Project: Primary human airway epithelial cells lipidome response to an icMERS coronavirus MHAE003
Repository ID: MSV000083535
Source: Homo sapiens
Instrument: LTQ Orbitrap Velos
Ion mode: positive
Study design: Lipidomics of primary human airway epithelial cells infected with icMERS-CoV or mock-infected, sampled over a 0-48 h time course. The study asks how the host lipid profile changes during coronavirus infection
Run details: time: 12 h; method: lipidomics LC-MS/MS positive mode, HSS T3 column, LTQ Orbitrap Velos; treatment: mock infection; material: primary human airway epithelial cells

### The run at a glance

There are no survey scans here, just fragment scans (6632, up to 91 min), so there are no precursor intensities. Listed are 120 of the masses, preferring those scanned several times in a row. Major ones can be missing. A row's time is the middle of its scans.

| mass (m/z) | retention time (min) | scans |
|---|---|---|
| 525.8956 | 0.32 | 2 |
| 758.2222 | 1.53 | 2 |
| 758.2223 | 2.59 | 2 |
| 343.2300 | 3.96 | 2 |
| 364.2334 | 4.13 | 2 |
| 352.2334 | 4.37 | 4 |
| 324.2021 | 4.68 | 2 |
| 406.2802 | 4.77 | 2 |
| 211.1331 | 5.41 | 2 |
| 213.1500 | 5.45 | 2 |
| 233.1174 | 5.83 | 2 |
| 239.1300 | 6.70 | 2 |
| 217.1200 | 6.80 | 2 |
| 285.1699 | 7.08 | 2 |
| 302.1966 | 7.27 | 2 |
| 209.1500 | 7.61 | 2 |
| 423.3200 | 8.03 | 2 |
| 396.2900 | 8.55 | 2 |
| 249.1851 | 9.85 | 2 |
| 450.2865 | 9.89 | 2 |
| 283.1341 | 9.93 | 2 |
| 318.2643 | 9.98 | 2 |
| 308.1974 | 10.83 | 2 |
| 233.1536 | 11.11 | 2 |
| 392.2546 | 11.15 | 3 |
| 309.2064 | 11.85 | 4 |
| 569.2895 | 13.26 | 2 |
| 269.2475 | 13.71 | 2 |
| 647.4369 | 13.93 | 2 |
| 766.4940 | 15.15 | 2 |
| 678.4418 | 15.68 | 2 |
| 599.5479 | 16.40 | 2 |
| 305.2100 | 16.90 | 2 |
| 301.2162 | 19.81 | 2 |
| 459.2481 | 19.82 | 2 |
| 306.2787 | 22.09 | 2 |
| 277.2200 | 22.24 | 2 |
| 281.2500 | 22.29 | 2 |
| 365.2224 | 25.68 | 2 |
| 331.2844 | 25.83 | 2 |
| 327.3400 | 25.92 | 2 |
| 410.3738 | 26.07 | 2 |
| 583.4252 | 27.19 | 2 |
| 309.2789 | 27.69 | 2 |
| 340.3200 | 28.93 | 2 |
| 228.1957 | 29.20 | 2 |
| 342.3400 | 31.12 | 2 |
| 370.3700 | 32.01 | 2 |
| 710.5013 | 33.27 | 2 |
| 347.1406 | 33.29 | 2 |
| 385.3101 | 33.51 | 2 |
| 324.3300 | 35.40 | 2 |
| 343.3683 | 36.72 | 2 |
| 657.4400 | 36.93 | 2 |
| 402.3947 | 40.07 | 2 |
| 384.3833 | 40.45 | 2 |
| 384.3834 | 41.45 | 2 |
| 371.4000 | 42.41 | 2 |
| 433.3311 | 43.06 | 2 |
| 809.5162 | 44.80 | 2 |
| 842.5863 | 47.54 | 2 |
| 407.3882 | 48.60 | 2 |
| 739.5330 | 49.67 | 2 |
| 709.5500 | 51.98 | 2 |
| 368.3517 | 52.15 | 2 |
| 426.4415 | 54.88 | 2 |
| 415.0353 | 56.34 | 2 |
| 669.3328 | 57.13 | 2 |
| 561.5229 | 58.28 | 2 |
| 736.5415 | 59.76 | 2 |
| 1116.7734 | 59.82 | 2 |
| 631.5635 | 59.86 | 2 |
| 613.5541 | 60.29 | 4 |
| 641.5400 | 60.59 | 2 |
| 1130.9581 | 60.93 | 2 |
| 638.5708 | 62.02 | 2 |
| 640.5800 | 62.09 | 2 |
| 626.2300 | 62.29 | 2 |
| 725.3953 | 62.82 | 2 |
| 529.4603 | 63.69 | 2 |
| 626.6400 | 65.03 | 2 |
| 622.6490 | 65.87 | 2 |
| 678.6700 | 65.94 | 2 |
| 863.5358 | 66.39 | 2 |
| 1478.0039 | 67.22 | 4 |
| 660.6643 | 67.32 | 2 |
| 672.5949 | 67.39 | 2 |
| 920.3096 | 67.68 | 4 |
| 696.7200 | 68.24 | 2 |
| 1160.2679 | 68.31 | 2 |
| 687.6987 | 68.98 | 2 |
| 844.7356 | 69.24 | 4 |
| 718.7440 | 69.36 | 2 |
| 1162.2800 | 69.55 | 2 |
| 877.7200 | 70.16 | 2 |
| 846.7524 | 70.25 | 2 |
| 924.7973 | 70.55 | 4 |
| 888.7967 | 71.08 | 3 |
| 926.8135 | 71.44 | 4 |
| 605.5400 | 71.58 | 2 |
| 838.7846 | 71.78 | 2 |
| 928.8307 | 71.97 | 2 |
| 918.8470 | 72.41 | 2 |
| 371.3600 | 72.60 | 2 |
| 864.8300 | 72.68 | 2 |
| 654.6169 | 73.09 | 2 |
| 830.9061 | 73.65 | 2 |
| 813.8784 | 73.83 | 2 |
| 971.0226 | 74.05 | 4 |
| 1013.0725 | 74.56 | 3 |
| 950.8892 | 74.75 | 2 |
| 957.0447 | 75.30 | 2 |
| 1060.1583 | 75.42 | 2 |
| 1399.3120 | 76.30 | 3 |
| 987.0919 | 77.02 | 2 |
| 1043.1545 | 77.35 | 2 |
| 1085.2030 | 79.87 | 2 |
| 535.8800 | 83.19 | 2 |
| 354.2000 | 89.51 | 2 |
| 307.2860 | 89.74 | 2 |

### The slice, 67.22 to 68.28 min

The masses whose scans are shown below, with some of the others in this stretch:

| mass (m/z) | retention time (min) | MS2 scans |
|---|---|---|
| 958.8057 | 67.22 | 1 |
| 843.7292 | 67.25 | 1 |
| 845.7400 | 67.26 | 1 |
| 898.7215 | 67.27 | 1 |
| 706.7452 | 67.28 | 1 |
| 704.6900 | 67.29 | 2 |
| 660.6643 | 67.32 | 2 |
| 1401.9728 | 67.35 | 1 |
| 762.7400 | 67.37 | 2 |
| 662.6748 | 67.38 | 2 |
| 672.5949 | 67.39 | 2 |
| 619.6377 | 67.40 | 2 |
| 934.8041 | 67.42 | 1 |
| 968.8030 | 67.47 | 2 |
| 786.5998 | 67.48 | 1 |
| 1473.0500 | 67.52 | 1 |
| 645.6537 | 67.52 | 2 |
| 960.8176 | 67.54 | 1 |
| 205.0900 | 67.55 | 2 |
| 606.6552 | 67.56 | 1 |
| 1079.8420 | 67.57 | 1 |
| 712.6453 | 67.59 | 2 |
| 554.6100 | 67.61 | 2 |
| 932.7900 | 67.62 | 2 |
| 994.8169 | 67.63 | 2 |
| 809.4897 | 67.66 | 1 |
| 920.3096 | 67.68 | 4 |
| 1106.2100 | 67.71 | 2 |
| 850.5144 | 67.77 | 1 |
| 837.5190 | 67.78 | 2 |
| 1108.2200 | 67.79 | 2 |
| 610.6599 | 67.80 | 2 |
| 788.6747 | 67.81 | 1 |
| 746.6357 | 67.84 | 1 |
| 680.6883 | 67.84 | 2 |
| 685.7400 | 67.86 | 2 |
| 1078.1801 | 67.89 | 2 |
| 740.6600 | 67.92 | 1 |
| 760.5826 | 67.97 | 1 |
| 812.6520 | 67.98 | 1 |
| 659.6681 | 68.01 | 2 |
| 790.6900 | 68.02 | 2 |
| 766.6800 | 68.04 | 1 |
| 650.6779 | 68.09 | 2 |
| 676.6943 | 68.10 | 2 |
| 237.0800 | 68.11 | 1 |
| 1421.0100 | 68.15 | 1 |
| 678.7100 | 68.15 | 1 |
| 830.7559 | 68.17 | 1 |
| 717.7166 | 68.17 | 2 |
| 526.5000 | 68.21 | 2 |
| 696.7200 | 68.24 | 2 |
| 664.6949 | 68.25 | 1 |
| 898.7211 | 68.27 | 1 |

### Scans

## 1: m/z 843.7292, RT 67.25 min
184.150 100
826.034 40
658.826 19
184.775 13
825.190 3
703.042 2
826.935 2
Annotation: The ion is C49H100N2O6P+. This scan alone may not settle the call. Much of the strong signal is not assigned to this ion.

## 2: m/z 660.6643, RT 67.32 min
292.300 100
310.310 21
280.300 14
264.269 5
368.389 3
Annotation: The ion is C44H86NO2+. Likely class: Sphingolipids.
Peaks: m/z 310.310 C20H40NO+; m/z 292.300 C20H38N+; m/z 280.300 C19H38N+; m/z 264.269 C18H34N+

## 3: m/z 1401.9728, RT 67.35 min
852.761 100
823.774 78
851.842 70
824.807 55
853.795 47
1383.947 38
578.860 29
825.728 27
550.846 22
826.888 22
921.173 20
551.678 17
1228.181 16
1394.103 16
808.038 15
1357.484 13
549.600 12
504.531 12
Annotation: Tentative composition C77H143O17P2+. Another ion of the same compound would help confirm this. Much of the strong signal is not assigned to this ion.

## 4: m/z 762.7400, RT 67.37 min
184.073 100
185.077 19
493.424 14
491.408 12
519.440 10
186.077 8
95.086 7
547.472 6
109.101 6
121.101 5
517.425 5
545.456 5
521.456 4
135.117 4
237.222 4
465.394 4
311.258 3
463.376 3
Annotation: Fragments with one fitting formula: 109.101 C8H13+, 95.086 C7H11+.

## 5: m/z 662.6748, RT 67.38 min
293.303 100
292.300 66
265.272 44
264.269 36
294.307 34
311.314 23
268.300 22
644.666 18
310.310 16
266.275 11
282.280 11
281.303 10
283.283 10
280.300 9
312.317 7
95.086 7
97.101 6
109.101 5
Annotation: Mass differences fit H2O to 644.666. Fragments with one fitting formula: 109.101 C8H13+, 97.101 C7H13+, 95.086 C7H11+.

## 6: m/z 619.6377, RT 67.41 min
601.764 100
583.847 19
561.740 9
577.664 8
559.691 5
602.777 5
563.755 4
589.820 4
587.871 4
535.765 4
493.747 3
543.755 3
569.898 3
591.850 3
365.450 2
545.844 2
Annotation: The ion is C42H83O2+. This scan alone may not settle the call.

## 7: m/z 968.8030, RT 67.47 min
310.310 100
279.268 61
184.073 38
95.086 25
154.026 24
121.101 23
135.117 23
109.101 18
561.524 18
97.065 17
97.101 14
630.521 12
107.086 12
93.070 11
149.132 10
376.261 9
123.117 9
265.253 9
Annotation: Likely formula C57H110NO8P ([M+H]+, ion C57H111NO8P+).
Structure candidates for C57H110NO8P [M+H]+, most likely first: 0.10 CCCCCCCCC=CCCCCCCCC(=O)OC(COC=CCCCCCCCCCCCCCC)COP(=O)(O)OCCNC(=O)CCCCCCCCCCCCCCCCC; 0.90 not listed
Peaks: m/z 630.521 C36H73NO5P+; m/z 561.524 C37H69O3+; m/z 310.310 C20H40NO+; m/z 279.268 C19H35O+; m/z 265.253 C18H33O+; m/z 184.073 C5H15NO4P+; m/z 154.026 C3H9NO4P+; m/z 149.132 C11H17+; m/z 135.117 C10H15+; m/z 123.117 C9H15+; m/z 121.101 C9H13+; m/z 109.101 C8H13+; m/z 107.086 C8H11+; m/z 97.101 C7H13+; m/z 97.065 C6H9O+; m/z 95.086 C7H11+; m/z 93.070 C7H9+

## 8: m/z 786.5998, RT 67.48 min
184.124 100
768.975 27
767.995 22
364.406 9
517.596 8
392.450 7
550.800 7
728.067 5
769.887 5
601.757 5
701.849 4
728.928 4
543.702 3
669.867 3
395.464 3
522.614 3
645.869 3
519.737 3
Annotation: Tentative composition C44H85NO8P+. Likely class: Glycerophospholipids.
Peaks: m/z 184.124 C14H16+•

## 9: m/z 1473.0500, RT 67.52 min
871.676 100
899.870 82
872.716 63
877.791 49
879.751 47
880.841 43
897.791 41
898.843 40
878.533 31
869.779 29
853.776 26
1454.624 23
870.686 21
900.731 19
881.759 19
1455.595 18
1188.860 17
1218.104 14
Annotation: Tentative composition C81H152NO17P2+. Much of the strong signal is not assigned to this ion.

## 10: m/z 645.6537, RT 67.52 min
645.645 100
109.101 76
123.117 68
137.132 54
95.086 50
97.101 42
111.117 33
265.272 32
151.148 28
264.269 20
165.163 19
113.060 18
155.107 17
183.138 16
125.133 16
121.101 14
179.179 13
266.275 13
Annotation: Ranked ion formulas (unconfirmed): C44H85O2+, score 0.90. If C44H85O2+: assigned ions: 183.138 C11H19O2+, 179.179 C13H23+, 165.163 C12H21+, 155.107 C9H15O2+, 151.148 C11H19+, 137.132 C10H17+, 125.133 C9H17+, 123.117 C9H15+, 121.101 C9H13+, 113.060 C6H9O2+, 111.117 C8H15+, 109.101 C8H13+, 97.101 C7H13+, 95.086 C7H11+.

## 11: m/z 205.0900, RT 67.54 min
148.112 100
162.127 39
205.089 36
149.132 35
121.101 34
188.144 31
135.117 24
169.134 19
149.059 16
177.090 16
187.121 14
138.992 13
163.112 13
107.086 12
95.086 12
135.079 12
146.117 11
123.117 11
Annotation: Fragments with one fitting formula: 123.117 C9H15+, 95.086 C7H11+.

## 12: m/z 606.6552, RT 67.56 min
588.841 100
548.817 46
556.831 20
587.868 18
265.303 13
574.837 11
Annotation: Likely inorganic or metal-containing ion.

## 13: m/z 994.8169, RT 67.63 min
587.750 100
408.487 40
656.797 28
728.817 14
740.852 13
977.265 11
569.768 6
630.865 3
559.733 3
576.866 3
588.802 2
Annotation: Tentative composition C59H113NO8P+. This scan alone may not settle the call.

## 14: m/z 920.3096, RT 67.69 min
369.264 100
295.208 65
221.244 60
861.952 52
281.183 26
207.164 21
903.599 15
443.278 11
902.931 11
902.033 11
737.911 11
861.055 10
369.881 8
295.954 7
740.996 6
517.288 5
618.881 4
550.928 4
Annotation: Likely siloxane background ion. This scan alone may not settle the call.

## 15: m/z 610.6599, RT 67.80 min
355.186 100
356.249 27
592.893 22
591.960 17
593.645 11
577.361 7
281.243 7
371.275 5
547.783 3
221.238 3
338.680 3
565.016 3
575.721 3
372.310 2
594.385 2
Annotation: Likely siloxane background ion. This scan alone may not settle the call.

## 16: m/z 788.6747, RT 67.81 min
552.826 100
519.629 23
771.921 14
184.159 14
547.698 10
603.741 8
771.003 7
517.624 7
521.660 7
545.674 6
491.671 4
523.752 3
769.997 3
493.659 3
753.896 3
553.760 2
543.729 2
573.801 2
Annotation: Tentative composition C49H90NO6+. This scan alone may not settle the call. Much of the strong signal is not assigned to this ion.

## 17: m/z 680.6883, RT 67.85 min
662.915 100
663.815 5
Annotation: The ion is C44H90NO3+. This scan alone may not settle the call. Much of the strong signal is not assigned to this ion.

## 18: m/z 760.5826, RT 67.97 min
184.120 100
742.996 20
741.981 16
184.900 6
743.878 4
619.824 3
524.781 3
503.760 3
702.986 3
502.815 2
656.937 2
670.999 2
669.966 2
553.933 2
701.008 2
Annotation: The ion is C42H83NO8P+. This scan alone may not settle the call. Much of the strong signal is not assigned to this ion.

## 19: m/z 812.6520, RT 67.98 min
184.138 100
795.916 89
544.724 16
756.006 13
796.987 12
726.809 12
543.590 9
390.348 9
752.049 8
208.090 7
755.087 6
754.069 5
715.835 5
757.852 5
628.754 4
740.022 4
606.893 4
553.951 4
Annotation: Tentative composition C47H91NO7P+. This scan alone may not settle the call. Much of the strong signal is not assigned to this ion.

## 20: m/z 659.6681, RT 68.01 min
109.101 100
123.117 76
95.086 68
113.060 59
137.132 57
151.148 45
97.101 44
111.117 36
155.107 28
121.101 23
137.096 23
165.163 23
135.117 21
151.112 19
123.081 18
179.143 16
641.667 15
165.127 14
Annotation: Ranked ion formulas (unconfirmed): C45H87O2+, score 0.79. If C45H87O2+: assigned ions: 179.143 C12H19O+, 165.163 C12H21+, 165.127 C11H17O+, 155.107 C9H15O2+, 151.148 C11H19+, 151.112 C10H15O+, 137.132 C10H17+, 137.096 C9H13O+, 135.117 C10H15+, 123.117 C9H15+, 123.081 C8H11O+, 121.101 C9H13+, 113.060 C6H9O2+, 111.117 C8H15+, 109.101 C8H13+, 97.101 C7H13+, 95.086 C7H11+.

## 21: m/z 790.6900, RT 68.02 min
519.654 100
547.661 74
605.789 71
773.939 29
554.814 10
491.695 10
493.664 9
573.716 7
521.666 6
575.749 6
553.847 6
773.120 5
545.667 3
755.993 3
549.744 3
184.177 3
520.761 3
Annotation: The ion is C49H92NO6+. This scan alone may not settle the call.

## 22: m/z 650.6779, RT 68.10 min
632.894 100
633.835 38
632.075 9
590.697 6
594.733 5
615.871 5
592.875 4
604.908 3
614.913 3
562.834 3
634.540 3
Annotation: Tentative composition C43H88NO2+. This scan alone may not settle the call.

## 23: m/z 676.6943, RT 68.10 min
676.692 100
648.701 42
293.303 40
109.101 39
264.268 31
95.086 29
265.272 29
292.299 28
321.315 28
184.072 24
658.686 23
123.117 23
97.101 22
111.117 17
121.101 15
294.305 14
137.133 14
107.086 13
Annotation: Mass differences fit H2O to 658.686, CO to 648.701. Fragments with one fitting formula: 137.133 C10H17+, 123.117 C9H15+, 121.101 C9H13+, 111.117 C8H15+, 109.101 C8H13+, 107.086 C8H11+, 97.101 C7H13+, 95.086 C7H11+.

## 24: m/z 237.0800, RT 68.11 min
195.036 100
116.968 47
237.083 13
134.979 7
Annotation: Likely inorganic or metal-containing ion.

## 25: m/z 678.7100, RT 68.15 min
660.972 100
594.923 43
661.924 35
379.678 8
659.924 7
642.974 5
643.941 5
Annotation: Likely inorganic or metal-containing ion. This scan alone may not settle the call.

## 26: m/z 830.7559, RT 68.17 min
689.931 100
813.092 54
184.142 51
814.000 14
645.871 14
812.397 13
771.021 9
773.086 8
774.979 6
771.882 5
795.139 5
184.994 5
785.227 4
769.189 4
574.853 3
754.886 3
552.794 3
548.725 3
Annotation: Tentative composition C53H100NO5+. This scan alone may not settle the call. Much of the strong signal is not assigned to this ion.

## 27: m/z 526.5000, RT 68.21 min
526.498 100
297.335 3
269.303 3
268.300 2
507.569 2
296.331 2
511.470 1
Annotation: Likely inorganic or metal-containing ion. This scan alone may not settle the call.

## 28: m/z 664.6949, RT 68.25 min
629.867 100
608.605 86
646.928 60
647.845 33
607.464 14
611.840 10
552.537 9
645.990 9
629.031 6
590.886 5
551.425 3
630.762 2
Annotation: Tentative composition C44H90NO2+. This scan alone may not settle the call. Much of the strong signal is not assigned to this ion.

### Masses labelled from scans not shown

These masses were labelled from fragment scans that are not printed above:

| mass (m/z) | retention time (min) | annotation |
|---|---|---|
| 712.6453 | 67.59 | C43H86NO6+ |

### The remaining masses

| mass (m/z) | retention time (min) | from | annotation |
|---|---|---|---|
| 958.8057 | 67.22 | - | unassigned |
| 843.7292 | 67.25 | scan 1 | probably C49H100N2O6P+ (the spectrum may be mixed) |
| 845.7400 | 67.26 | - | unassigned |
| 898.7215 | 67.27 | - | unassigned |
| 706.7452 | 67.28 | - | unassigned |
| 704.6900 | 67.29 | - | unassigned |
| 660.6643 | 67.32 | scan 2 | C44H86NO2+ |
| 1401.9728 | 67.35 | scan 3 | tentatively C77H143O17P2+ (the spectrum may be mixed) |
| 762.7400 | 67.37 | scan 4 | unassigned |
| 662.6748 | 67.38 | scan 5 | unassigned |
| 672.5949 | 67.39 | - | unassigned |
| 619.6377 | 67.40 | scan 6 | probably C42H83O2+ |
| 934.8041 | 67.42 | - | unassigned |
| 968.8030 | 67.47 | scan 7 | probably C57H110NO8P [M+H]+ |
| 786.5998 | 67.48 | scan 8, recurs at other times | tentatively C44H85NO8P+ (perhaps background, or a peak's tail) |
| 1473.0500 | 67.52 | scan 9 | tentatively C81H152NO17P2+ (the spectrum may be mixed) |
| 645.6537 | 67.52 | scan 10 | unassigned |
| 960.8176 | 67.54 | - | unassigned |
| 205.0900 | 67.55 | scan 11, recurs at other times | unassigned (perhaps background, or a peak's tail) |
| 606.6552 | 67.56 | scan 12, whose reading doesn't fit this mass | unassigned |
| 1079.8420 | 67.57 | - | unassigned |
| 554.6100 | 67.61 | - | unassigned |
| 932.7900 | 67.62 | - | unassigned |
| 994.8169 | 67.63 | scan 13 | tentatively C59H113NO8P+ |
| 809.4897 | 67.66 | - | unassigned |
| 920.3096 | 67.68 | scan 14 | probably a siloxane background ion |
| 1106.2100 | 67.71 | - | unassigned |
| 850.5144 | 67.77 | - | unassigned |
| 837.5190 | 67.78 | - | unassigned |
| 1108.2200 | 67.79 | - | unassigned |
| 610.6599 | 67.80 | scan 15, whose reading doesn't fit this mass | unassigned |
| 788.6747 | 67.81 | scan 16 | tentatively C49H90NO6+ (the spectrum may be mixed) |
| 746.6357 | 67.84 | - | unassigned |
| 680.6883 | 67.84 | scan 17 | probably C44H90NO3+ (the spectrum may be mixed) |
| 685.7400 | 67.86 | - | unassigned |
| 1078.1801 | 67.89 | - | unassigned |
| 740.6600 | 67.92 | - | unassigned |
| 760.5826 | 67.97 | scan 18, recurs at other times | probably C42H83NO8P+ (the spectrum may be mixed) (perhaps background, or a peak's tail) |
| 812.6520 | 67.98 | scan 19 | tentatively C47H91NO7P+ (the spectrum may be mixed) |
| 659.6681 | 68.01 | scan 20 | unassigned |
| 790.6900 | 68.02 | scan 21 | probably C49H92NO6+ |
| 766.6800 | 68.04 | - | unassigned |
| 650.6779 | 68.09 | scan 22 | tentatively C43H88NO2+ |
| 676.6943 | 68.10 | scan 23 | unassigned |
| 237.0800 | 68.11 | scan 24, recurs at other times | probably an inorganic or metal-containing ion (perhaps background, or a peak's tail) |
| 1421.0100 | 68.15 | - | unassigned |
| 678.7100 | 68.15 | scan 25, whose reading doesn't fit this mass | unassigned |
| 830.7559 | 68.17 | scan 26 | tentatively C53H100NO5+ (the spectrum may be mixed) |
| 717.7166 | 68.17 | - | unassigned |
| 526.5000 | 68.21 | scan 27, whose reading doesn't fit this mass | unassigned |
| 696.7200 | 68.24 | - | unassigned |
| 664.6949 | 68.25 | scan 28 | tentatively C44H90NO2+ (the spectrum may be mixed) |
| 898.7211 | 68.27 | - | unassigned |